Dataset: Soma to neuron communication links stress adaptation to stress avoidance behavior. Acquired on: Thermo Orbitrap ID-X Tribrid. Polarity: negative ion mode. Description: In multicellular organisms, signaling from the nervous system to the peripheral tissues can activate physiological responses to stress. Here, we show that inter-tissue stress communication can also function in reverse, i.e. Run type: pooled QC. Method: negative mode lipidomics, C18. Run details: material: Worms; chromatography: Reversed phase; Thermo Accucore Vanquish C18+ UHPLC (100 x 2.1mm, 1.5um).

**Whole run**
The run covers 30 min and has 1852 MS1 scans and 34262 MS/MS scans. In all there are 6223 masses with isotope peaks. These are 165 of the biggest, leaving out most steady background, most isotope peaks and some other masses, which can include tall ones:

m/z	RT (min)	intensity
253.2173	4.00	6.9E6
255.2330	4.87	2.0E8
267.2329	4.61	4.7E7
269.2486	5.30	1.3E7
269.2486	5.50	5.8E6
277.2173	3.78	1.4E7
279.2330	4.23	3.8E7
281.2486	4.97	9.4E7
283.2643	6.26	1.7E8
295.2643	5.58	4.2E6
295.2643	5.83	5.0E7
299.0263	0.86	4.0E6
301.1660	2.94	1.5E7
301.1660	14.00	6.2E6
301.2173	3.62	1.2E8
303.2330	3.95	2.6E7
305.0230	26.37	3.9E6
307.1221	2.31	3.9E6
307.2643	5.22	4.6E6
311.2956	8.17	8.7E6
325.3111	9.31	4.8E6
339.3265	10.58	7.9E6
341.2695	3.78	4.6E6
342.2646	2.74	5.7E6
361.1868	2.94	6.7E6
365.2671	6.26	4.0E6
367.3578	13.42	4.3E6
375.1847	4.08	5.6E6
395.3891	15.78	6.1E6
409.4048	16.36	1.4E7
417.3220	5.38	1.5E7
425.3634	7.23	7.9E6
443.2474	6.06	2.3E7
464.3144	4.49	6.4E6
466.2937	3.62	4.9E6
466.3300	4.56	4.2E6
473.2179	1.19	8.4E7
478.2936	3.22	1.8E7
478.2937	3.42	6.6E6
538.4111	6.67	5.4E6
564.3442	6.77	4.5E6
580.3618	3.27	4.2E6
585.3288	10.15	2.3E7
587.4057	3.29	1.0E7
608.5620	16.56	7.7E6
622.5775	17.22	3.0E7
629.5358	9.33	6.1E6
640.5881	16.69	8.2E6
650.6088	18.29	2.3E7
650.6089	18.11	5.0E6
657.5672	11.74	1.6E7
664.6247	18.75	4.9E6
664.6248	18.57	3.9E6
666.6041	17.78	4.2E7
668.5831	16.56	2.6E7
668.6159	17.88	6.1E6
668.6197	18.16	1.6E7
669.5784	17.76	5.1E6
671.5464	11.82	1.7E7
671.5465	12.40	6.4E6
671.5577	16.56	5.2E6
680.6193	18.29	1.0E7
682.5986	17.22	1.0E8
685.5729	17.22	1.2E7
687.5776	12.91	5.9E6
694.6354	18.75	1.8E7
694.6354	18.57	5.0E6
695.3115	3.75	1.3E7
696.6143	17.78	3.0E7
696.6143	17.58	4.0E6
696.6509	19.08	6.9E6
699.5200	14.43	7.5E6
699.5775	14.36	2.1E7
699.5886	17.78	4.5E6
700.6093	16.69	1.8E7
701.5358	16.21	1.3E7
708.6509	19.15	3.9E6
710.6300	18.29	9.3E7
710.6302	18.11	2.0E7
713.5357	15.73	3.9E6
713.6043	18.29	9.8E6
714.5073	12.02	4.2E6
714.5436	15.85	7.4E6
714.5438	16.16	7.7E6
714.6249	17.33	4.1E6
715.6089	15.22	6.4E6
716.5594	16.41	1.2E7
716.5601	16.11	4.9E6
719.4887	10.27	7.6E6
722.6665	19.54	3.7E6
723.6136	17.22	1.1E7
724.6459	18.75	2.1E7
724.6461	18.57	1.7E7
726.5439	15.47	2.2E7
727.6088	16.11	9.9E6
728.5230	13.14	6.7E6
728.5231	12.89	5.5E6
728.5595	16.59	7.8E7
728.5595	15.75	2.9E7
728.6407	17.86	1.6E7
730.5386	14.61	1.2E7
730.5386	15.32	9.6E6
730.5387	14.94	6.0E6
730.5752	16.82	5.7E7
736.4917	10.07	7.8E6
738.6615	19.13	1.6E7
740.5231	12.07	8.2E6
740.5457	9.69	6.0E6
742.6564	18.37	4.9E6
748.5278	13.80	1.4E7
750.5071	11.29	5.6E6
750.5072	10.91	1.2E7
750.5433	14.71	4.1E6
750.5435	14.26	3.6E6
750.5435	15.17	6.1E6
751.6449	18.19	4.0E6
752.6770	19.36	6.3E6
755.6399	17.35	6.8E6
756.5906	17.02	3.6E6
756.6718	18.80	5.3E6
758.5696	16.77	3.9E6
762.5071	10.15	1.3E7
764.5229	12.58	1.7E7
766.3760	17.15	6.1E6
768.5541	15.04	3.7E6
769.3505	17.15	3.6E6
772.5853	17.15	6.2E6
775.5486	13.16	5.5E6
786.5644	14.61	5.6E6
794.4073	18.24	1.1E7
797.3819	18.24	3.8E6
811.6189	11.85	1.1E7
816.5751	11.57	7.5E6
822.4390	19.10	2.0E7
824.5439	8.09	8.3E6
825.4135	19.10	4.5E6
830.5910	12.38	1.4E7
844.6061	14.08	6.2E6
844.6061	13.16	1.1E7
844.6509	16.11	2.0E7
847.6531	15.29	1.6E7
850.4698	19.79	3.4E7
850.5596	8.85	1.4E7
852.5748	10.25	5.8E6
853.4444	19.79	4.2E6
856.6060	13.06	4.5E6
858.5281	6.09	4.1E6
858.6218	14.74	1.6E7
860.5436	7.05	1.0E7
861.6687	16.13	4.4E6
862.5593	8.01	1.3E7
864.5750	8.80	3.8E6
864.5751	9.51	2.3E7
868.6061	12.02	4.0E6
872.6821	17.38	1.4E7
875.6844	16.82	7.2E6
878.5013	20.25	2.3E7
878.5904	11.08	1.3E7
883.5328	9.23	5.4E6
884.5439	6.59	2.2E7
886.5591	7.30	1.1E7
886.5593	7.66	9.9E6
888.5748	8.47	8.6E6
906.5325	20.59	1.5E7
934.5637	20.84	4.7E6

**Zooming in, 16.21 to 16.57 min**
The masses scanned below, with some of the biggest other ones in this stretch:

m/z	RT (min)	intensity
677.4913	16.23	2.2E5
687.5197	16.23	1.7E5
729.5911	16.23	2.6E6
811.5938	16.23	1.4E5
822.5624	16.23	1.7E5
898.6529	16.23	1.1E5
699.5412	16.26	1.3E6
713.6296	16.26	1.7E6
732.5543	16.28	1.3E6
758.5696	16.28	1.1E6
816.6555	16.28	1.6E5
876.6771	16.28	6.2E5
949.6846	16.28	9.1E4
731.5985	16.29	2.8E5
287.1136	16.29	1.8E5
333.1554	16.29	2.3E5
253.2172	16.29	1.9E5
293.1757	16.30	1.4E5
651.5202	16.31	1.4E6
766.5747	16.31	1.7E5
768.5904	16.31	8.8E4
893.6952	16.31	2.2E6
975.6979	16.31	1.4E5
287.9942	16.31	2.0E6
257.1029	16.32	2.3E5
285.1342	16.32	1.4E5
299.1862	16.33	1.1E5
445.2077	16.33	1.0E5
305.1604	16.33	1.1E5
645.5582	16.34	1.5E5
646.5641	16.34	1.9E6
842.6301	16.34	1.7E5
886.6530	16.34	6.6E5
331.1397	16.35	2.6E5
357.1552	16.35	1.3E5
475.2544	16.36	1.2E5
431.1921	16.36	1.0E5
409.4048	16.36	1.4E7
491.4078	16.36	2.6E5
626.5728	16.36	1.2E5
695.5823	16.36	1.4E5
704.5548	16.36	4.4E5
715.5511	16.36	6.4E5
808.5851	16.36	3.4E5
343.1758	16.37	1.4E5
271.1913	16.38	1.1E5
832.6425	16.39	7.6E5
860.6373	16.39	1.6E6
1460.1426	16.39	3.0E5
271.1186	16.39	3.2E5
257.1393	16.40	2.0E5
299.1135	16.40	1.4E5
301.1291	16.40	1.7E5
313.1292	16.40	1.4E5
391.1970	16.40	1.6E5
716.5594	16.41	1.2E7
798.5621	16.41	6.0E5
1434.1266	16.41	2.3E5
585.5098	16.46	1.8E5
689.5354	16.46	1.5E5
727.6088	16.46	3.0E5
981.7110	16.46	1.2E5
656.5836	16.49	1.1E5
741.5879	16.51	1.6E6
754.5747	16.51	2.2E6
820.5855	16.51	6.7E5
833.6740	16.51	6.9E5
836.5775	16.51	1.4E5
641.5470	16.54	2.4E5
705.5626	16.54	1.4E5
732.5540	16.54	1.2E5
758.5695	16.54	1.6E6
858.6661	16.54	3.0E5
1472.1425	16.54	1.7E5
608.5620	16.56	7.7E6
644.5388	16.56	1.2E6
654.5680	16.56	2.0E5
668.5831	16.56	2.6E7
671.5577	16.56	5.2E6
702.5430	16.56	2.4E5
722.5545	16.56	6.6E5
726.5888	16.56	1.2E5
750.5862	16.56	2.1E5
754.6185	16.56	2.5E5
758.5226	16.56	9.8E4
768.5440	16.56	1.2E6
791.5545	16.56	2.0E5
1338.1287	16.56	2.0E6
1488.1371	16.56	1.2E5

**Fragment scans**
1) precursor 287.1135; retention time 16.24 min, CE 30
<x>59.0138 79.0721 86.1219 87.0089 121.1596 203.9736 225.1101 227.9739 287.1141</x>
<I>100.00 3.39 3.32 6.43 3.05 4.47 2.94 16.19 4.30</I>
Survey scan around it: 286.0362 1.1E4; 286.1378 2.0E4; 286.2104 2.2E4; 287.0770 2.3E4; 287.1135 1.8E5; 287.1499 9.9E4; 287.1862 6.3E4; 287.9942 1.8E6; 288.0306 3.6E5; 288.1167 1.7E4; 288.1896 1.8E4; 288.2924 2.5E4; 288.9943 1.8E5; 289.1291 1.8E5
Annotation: Best ion formula, uncertain: C13H19O7-. The spectrum may be mixed.
Assigned peaks:
m/z 59.0138 C2H3O2-
m/z 87.0089 C3H3O3-
m/z 287.1141 C13H19O7- precursor

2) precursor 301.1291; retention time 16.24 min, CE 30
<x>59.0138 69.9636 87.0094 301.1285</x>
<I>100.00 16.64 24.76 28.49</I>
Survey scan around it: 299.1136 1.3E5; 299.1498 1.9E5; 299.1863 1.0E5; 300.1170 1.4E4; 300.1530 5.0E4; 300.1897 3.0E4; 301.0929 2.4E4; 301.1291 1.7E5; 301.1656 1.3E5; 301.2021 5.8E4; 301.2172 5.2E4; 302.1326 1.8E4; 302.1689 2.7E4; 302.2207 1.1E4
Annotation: Best ion formula, uncertain: C14H21O7-. The spectrum may be mixed.
Assigned peaks:
m/z 59.0138 C2H3O2-
m/z 87.0094 C3H3O3-
m/z 301.1285 C14H21O7- precursor

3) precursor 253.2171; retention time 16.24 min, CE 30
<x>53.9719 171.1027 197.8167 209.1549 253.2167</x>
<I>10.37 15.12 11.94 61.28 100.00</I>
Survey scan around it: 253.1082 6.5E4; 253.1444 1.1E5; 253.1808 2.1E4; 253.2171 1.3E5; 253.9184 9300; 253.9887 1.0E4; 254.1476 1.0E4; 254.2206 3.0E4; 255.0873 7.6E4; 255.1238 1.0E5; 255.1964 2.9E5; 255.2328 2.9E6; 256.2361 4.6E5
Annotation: Best ion formula, uncertain: C16H29O2-. May be an in-source fragment. The spectrum may be mixed.
Assigned peaks:
m/z 209.1549 C13H21O2- (loss of C3H8)
m/z 253.2167 C16H29O2- precursor

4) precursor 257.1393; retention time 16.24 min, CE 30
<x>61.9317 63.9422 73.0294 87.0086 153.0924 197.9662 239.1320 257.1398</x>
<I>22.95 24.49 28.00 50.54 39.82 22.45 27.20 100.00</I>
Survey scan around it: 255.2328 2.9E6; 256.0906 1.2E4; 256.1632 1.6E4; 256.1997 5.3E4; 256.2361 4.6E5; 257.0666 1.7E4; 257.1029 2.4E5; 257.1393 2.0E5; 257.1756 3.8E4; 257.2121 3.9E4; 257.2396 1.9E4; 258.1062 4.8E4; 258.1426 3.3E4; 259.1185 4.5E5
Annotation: Best ion formula, uncertain: C13H21O5-. The spectrum may be mixed.
Assigned peaks:
m/z 73.0294 C3H5O2-
m/z 87.0086 C3H3O3-
m/z 153.0924 C9H13O2-
m/z 257.1398 C13H21O5- precursor

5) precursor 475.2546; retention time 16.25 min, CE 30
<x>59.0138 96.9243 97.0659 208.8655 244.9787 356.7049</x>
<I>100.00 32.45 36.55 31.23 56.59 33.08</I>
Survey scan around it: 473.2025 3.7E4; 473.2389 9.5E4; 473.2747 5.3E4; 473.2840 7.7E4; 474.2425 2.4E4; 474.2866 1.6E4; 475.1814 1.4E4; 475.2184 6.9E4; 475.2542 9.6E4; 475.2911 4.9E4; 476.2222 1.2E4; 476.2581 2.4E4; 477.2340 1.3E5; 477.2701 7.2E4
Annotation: Best ion formula, uncertain: C23H39O10-. A better scan would help confirm this. Some main peaks are unassigned, so the spectrum may be mixed. The spectrum may be mixed.

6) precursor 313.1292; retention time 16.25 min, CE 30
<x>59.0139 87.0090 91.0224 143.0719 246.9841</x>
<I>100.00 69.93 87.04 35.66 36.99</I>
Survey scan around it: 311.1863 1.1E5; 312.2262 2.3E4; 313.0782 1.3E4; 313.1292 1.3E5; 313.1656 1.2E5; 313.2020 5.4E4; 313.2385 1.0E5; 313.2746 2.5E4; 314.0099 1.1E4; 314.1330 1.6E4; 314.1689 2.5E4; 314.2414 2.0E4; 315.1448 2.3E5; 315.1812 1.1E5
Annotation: Best ion formula, uncertain: C15H21O7-. This ion alone may not settle the call. The spectrum may be mixed.
Assigned peaks:
m/z 59.0139 C2H3O2-
m/z 87.0090 C3H3O3-
m/z 143.0719 C7H11O3-

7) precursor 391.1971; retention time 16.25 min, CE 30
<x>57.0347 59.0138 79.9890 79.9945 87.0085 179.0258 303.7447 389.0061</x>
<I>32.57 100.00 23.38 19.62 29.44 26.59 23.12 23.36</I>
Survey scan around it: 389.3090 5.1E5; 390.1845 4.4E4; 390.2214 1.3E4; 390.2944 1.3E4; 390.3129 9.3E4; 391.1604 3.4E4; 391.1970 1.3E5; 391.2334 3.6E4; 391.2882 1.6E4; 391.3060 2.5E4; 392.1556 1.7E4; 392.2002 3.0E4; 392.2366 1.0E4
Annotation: Best ion formula, uncertain: C18H31O9-. The spectrum may be mixed.
Assigned peaks:
m/z 57.0347 C3H5O-
m/z 59.0138 C2H3O2-
m/z 87.0085 C3H3O3-

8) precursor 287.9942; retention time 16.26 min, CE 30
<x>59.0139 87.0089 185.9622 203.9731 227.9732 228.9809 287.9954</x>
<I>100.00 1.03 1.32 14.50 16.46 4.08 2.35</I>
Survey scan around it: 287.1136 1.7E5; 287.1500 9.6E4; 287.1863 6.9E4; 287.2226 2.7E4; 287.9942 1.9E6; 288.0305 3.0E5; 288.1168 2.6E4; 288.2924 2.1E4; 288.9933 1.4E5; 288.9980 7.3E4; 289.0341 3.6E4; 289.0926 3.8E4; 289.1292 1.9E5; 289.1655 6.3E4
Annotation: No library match. Formula candidates: C8H8N3O5P2- 0.64; C6H11NO8PS- 0.14. If right, neutral C8H9N3O5P2, [M-H]-. Under C8H8N3O5P2-: assigned ions: 227.9732 C6H4N3O3P2-, 203.9731 C4H4N3O3P2-, 59.0139 C2H3O2-. Neutral losses: C2H4O2 to 227.9732.

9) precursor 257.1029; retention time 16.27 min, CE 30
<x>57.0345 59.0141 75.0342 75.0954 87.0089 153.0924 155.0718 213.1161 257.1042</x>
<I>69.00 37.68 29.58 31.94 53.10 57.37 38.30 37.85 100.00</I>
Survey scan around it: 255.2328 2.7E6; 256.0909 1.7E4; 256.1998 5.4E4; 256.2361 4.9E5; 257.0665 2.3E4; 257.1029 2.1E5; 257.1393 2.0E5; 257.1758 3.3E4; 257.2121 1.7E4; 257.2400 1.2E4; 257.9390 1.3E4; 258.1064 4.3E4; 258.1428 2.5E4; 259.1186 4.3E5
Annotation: Composition C12H17O6-; not identified further.
Assigned peaks:
m/z 57.0345 C3H5O-
m/z 59.0141 C2H3O2-
m/z 87.0089 C3H3O3-
m/z 153.0924 C9H13O2-
m/z 155.0718 C8H11O3-
m/z 257.1042 C12H17O6- precursor

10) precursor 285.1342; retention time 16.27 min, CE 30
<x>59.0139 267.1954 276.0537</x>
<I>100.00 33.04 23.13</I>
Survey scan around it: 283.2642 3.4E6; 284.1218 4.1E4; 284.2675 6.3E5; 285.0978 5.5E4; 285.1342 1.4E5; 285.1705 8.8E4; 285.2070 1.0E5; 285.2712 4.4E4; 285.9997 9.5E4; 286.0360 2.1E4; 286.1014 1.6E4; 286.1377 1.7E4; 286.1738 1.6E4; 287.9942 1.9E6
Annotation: Best ion formula, uncertain: C14H21O6-. The spectrum may be mixed.
Assigned peaks:
m/z 59.0139 C2H3O2-

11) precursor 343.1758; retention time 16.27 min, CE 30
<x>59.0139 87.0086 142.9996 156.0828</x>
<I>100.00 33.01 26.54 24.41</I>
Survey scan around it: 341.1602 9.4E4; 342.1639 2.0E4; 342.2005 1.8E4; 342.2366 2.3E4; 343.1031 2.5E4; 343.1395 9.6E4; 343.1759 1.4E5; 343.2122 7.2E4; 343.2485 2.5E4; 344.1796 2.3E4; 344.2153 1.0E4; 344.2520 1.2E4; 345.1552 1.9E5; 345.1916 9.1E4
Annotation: Composition C17H27O7-; not identified further.
Assigned peaks:
m/z 59.0139 C2H3O2-
m/z 87.0086 C3H3O3-

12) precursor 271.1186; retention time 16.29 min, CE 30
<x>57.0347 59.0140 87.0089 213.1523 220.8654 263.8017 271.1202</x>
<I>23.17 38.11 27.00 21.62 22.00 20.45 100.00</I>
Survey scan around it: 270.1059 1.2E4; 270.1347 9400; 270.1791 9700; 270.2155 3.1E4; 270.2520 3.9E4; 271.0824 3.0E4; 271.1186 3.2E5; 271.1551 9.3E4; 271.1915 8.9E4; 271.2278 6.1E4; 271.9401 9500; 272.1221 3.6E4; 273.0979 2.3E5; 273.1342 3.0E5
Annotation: Composition C13H19O6-; not identified further.
Assigned peaks:
m/z 57.0347 C3H5O-
m/z 59.0140 C2H3O2-
m/z 87.0089 C3H3O3-
m/z 271.1202 C13H19O6- precursor

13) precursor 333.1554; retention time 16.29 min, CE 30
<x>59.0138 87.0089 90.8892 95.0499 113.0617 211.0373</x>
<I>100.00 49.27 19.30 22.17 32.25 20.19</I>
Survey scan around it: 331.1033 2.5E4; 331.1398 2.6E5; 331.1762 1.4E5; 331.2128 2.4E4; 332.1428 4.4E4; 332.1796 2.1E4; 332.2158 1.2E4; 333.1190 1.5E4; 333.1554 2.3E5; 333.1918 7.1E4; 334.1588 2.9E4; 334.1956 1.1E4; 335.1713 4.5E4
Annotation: Composition C15H25O8-; not identified further.
Assigned peaks:
m/z 59.0138 C2H3O2-
m/z 87.0089 C3H3O3-
m/z 95.0499 C6H7O-
m/z 113.0617 C6H9O2-

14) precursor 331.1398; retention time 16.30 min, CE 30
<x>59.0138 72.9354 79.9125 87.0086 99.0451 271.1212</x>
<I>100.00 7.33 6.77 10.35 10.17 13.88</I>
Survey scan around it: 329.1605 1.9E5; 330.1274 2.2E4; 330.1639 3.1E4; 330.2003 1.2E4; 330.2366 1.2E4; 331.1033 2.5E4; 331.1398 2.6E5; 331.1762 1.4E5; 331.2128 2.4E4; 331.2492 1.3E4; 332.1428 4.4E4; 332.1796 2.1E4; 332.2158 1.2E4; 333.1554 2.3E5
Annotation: Composition C15H23O8-; not identified further.
Assigned peaks:
m/z 59.0138 C2H3O2-
m/z 87.0086 C3H3O3-
m/z 99.0451 C5H7O2-

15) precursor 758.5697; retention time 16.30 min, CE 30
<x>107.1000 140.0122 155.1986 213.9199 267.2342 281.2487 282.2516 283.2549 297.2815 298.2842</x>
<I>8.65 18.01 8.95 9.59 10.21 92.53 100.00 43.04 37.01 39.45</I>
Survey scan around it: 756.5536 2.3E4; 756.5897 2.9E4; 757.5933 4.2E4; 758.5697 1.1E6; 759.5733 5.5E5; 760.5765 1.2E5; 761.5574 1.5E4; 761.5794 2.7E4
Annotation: PE 18:1_19:0, C42H82NO8P, [M-H]-; phosphatidylethanolamine by its class-specific fragments. Chain lengths come from the fragments; sn-positions and double-bond positions are open.
Assigned peaks:
m/z 140.0122 C2H7NO4P-
m/z 281.2487 C18H33O2-

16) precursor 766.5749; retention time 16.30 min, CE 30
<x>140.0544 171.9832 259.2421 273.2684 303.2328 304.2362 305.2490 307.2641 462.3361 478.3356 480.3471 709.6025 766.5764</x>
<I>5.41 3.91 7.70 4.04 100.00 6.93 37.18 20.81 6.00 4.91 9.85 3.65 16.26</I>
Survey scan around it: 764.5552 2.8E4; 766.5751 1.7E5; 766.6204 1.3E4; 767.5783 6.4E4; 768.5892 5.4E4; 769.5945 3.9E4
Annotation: C44H81NO7P-; most likely C44H82NO7P as [M-H]-. No structure assigned.
Assigned peaks:
m/z 303.2328 C20H31O2-
m/z 305.2490 C20H33O2-
m/z 307.2641 C20H35O2-
m/z 462.3361 C24H49NO5P-
m/z 480.3471 C24H51NO6P-
m/z 766.5764 C44H81NO7P- precursor

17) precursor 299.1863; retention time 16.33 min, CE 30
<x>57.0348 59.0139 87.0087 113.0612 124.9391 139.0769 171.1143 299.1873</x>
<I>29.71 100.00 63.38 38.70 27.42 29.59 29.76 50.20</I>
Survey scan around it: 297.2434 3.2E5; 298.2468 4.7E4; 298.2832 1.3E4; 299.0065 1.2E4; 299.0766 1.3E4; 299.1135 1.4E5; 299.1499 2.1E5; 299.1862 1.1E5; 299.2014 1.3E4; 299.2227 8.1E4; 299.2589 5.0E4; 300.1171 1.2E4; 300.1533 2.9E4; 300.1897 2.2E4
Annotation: Best ion formula, uncertain: C16H27O5-. The spectrum may be mixed.
Assigned peaks:
m/z 57.0348 C3H5O-
m/z 59.0139 C2H3O2-
m/z 87.0087 C3H3O3-
m/z 113.0612 C6H9O2-
m/z 139.0769 C8H11O2-
m/z 299.1873 C16H27O5- precursor

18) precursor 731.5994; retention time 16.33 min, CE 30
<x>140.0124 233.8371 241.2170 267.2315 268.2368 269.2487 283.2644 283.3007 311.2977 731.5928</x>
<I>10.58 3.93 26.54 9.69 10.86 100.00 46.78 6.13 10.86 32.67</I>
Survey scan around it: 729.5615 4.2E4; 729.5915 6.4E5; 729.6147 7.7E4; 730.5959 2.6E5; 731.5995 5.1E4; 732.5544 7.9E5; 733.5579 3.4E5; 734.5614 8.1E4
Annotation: Tentatively the lipid PE-Cer 39:1;O2 (C41H83N2O6P, [M-H]-). What was isolated is the M+2 isotope of that ion.

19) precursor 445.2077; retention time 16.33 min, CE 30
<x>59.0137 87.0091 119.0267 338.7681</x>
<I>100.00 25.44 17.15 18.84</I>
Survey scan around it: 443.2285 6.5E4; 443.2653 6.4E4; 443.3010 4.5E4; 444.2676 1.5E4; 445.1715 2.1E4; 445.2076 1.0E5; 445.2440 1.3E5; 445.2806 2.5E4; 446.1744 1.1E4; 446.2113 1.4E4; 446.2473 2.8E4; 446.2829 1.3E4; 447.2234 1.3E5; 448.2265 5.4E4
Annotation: Best ion formula, uncertain: C21H33O10-. A better scan would help confirm this. The spectrum may be mixed.
Assigned peaks:
m/z 59.0137 C2H3O2-
m/z 87.0091 C3H3O3-

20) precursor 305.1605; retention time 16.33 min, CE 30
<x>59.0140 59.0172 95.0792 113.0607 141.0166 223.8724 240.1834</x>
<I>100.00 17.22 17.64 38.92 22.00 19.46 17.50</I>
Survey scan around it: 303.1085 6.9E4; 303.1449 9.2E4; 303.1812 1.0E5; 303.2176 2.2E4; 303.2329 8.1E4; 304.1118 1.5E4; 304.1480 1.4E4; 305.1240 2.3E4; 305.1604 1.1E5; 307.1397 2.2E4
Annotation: Best ion formula, uncertain: C14H25O7-. A better scan would help confirm this.
Assigned peaks:
m/z 59.0140 C2H3O2-
m/z 113.0607 C6H9O2-

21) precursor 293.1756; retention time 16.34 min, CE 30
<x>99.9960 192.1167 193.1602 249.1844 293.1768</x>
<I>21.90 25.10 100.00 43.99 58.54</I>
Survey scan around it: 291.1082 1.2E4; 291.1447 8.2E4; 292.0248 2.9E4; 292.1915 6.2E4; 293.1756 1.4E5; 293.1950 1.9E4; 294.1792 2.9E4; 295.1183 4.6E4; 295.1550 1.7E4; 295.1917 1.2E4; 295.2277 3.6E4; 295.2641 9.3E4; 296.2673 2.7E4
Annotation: C17H25O4-; most likely C17H26O4 as [M-H]-. No structure assigned. A better scan would help confirm this.
Assigned peaks:
m/z 193.1602 C13H21O-
m/z 293.1768 C17H25O4- precursor

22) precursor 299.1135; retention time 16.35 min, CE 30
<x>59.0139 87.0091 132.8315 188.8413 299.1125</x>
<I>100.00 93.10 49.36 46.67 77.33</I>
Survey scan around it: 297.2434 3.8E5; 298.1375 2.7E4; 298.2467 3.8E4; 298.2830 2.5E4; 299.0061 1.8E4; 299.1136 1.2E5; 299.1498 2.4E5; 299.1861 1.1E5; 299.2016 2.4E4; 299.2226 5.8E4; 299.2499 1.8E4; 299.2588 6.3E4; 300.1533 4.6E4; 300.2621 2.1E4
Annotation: Best ion formula, uncertain: C14H19O7-. The spectrum may be mixed.
Assigned peaks:
m/z 59.0139 C2H3O2-
m/z 87.0091 C3H3O3-
m/z 299.1125 C14H19O7- precursor

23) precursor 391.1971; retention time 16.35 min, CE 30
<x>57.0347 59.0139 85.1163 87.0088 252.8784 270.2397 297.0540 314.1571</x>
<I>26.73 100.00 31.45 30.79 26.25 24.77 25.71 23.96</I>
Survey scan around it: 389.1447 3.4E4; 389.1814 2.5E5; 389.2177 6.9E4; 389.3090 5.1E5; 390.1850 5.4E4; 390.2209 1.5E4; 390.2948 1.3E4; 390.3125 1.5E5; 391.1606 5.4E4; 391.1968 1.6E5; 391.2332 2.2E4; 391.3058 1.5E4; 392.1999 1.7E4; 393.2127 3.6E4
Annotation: Composition C18H31O9-; not identified further. A better scan would help confirm this.
Assigned peaks:
m/z 57.0347 C3H5O-
m/z 59.0139 C2H3O2-
m/z 87.0088 C3H3O3-

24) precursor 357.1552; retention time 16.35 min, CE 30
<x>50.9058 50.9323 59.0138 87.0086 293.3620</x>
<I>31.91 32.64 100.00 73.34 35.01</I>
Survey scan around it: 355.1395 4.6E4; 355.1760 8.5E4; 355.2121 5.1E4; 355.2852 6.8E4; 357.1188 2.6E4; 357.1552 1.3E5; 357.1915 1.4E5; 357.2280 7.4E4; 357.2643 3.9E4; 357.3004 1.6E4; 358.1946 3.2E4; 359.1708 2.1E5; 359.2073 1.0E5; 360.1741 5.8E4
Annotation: Best ion formula, uncertain: C17H25O8-. The spectrum may be mixed.
Assigned peaks:
m/z 59.0138 C2H3O2-
m/z 87.0086 C3H3O3-

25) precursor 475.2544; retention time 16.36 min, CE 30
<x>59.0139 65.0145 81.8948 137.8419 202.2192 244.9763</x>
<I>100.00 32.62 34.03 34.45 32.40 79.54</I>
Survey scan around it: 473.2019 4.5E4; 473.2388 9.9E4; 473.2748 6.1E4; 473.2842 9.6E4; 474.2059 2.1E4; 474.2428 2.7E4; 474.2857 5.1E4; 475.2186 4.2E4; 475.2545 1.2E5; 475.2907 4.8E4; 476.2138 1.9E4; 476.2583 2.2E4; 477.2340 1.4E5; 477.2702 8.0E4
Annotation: Best ion formula, uncertain: C23H39O10-. A better scan would help confirm this. Some main peaks are unassigned, so the spectrum may be mixed.

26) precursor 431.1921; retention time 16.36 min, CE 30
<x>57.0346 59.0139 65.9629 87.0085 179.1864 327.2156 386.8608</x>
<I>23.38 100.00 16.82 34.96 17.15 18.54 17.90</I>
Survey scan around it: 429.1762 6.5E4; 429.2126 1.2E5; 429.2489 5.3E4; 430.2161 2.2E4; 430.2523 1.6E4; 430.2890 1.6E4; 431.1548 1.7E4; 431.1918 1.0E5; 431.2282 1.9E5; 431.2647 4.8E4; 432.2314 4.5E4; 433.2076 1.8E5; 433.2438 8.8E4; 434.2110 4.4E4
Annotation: Best ion formula, uncertain: C20H31O10-. The spectrum may be mixed.
Assigned peaks:
m/z 57.0346 C3H5O-
m/z 59.0139 C2H3O2-
m/z 87.0085 C3H3O3-

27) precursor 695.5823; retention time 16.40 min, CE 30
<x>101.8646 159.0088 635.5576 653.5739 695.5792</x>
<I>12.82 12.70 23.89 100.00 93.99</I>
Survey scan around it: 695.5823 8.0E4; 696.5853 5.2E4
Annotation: Best ion formula, uncertain: C42H79O7-.
Assigned peaks:
m/z 653.5739 C40H77O6- (loss of C2H2O)
m/z 695.5792 C42H79O7- precursor

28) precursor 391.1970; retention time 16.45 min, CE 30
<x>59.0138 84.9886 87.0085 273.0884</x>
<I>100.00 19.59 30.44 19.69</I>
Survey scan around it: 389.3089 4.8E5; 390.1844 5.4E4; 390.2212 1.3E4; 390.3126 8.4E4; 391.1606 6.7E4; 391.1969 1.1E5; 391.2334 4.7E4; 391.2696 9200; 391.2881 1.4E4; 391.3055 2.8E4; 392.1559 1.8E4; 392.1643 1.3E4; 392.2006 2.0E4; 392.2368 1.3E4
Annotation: Composition C18H31O9-; not identified further.
Assigned peaks:
m/z 59.0138 C2H3O2-
m/z 87.0085 C3H3O3-

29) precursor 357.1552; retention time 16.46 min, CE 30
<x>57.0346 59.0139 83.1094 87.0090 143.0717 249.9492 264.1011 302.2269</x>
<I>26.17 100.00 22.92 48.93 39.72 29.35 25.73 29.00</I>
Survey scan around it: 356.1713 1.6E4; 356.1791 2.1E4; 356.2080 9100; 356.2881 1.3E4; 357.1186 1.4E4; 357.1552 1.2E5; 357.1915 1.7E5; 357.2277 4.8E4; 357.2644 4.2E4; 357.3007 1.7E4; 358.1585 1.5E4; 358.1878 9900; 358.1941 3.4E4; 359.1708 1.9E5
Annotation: Composition C17H25O8-; not identified further.
Assigned peaks:
m/z 57.0346 C3H5O-
m/z 59.0139 C2H3O2-
m/z 87.0090 C3H3O3-
m/z 143.0717 C7H11O3-
m/z 264.1011 C14H16O5-•

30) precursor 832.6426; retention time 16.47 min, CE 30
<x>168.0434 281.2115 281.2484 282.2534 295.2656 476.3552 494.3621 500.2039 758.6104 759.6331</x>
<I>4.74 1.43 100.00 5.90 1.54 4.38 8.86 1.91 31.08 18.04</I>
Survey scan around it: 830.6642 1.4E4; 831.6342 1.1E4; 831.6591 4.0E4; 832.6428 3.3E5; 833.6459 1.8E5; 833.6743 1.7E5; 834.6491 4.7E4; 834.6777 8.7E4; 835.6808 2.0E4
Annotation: C46H91NO9P-; most likely C44H88NO7P as [M+CH3COO]-. No structure assigned.
Assigned peaks:
m/z 168.0434 C4H11NO4P-
m/z 281.2484 C18H33O2-
m/z 494.3621 C25H53NO6P-

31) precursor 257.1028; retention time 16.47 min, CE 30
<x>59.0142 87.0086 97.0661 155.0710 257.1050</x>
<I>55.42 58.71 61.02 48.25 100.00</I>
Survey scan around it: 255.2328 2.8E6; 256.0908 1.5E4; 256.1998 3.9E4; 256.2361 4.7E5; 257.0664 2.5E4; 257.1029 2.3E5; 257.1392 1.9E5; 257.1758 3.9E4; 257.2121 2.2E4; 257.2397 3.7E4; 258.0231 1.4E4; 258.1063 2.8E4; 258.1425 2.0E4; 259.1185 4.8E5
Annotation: Composition C12H17O6-; not identified further.
Assigned peaks:
m/z 59.0142 C2H3O2-
m/z 87.0086 C3H3O3-
m/z 97.0661 C6H9O-
m/z 155.0710 C8H11O3-
m/z 257.1050 C12H17O6- precursor

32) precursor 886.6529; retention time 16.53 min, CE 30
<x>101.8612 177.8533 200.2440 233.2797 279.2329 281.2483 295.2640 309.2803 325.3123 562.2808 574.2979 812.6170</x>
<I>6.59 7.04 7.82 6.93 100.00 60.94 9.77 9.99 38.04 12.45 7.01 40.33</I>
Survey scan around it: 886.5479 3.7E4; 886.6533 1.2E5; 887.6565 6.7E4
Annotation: Lipid: PC 18:2_21:0 (C47H90NO8P, [M+CH3COO]-).
Assigned peaks:
m/z 279.2329 C18H31O2-
m/z 281.2483 C18H33O2-
m/z 295.2640 C19H35O2-
m/z 309.2803 C20H37O2-
m/z 812.6170 C46H87NO8P- (loss of C3H6O2)

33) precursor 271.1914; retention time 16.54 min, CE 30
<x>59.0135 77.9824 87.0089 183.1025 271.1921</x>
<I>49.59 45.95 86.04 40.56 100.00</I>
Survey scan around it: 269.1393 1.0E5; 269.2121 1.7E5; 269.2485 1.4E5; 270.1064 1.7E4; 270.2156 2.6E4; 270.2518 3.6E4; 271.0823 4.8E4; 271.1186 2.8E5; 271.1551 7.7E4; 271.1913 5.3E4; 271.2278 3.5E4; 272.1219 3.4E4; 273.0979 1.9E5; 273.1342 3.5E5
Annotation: Composition C15H27O4-; not identified further.
Assigned peaks:
m/z 59.0135 C2H3O2-
m/z 87.0089 C3H3O3-
m/z 183.1025 C10H15O3- (loss of C5H12O)
m/z 271.1921 C15H27O4- precursor

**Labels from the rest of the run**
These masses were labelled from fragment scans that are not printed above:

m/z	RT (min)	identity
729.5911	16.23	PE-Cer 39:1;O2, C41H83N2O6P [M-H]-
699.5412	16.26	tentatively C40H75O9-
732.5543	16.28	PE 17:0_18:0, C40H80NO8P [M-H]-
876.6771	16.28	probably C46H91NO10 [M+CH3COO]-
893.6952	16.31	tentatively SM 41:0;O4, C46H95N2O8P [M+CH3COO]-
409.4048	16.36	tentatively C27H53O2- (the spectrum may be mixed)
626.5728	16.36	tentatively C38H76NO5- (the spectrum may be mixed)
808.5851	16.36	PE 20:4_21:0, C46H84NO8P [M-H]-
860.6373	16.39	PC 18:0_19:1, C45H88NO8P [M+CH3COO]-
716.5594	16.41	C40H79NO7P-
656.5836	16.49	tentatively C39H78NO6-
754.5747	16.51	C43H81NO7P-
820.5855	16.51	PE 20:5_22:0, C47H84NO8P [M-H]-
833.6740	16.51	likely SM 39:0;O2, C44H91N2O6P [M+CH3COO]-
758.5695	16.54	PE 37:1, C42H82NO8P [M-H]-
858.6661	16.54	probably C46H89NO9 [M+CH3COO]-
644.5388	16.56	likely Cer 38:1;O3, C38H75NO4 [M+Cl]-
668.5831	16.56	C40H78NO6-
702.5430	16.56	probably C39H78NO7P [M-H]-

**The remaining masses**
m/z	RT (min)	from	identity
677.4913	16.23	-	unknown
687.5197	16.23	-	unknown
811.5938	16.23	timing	probably [M-H+CH3COONa]- of the molecule that gives 729.5911 (PE-Cer 39:1;O2)
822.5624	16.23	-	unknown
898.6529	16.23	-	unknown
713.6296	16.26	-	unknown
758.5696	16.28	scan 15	PE 18:1_19:0, C42H82NO8P [M-H]-
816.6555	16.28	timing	probably [M-H]- of the molecule that gives 876.6771 (C46H91NO10)
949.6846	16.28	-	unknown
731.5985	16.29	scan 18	perhaps an isotope peak of C41H82N2O6P-
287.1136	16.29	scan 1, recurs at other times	tentatively C13H19O7- (the spectrum may be mixed) (perhaps background, or a peak's tail)
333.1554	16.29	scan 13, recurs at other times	C15H25O8- (perhaps background, or a peak's tail)
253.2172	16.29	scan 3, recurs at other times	tentatively C16H29O2- (the spectrum may be mixed) (perhaps background, or a peak's tail)
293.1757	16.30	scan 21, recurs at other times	probably C17H26O4 [M-H]- (perhaps background, or a peak's tail)
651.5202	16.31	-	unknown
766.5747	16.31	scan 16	probably C44H82NO7P [M-H]-
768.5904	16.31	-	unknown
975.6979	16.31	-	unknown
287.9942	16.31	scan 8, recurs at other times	unknown (perhaps background, or a peak's tail)
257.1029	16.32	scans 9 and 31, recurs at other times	C12H17O6- (perhaps background, or a peak's tail)
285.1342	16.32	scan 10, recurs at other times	tentatively C14H21O6- (the spectrum may be mixed) (perhaps background, or a peak's tail)
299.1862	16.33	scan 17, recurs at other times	tentatively C16H27O5- (the spectrum may be mixed) (perhaps background, or a peak's tail)
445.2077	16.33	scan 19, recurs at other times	tentatively C21H33O10- (the spectrum may be mixed) (perhaps background, or a peak's tail)
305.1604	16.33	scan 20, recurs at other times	tentatively C14H25O7- (perhaps background, or a peak's tail)
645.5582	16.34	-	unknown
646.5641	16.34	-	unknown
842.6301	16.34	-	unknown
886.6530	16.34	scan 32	PC 18:2_21:0, C47H90NO8P [M+CH3COO]-
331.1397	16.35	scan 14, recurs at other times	C15H23O8- (perhaps background, or a peak's tail)
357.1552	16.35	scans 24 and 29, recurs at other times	tentatively C17H25O8- (the spectrum may be mixed) (perhaps background, or a peak's tail)
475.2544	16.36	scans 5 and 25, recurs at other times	tentatively C23H39O10- (the spectrum may be mixed) (perhaps background, or a peak's tail)
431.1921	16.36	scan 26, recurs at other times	tentatively C20H31O10- (the spectrum may be mixed) (perhaps background, or a peak's tail)
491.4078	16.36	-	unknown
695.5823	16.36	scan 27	tentatively C42H79O7-
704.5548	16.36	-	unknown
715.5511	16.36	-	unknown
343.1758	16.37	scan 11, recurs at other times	C17H27O7- (perhaps background, or a peak's tail)
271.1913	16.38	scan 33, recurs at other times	C15H27O4- (perhaps background, or a peak's tail)
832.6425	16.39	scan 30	probably C44H88NO7P [M+CH3COO]-
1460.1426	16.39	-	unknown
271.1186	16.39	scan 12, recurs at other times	C13H19O6- (perhaps background, or a peak's tail)
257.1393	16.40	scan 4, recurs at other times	tentatively C13H21O5- (the spectrum may be mixed) (perhaps background, or a peak's tail)
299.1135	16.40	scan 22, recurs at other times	tentatively C14H19O7- (the spectrum may be mixed) (perhaps background, or a peak's tail)
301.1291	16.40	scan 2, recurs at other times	tentatively C14H21O7- (the spectrum may be mixed) (perhaps background, or a peak's tail)
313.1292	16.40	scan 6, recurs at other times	tentatively C15H21O7- (the spectrum may be mixed) (perhaps background, or a peak's tail)
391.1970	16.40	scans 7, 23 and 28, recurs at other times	tentatively C18H31O9- (the spectrum may be mixed) (perhaps background, or a peak's tail)
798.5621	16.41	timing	probably [M-H+CH3COONa]- of the molecule that gives 716.5594 (C40H80NO7P)
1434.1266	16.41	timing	probably [2M-H]- of the molecule that gives 716.5594 (C40H80NO7P)
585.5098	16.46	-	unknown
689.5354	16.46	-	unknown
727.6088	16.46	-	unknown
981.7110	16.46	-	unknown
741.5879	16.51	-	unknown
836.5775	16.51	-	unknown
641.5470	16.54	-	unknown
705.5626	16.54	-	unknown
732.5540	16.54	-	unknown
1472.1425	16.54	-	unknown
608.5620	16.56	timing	probably [M-H]- of the molecule that gives 644.5388 (likely Cer 38:1;O3)
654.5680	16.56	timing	probably [M+HCOO]- of the molecule that gives 644.5388 (likely Cer 38:1;O3)
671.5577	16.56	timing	probably [M+NO3]- of the molecule that gives 644.5388 (likely Cer 38:1;O3)
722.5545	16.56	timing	probably [M+CF3COO]- of the molecule that gives 644.5388 (likely Cer 38:1;O3)
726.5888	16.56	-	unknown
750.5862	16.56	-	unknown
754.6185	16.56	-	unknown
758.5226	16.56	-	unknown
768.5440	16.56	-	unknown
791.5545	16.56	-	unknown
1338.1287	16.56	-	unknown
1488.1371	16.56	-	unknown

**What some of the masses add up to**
- At 16.23 min, 2 masses probably come from one molecule, PE-Cer 39:1;O2 (C41H83N2O6P): 729.5911 [M-H]- and 811.5938 [M-H+CH3COONa]-.
- At 16.28 min, 2 masses probably come from one molecule, C46H91NO10: 876.6771 [M+CH3COO]- and 816.6555 [M-H]-.
- At 16.41 min, 3 masses probably come from one molecule, C40H80NO7P: 716.5594 [M-H]-, 798.5621 [M-H+CH3COONa]- and 1434.1266 [2M-H]-.
- At 16.56 min, 5 masses probably come from one molecule, likely Cer 38:1;O3 (C38H75NO4): 644.5388 [M+Cl]-, 608.5620 [M-H]-, 654.5680 [M+HCOO]-, 671.5577 [M+NO3]- and 722.5545 [M+CF3COO]-.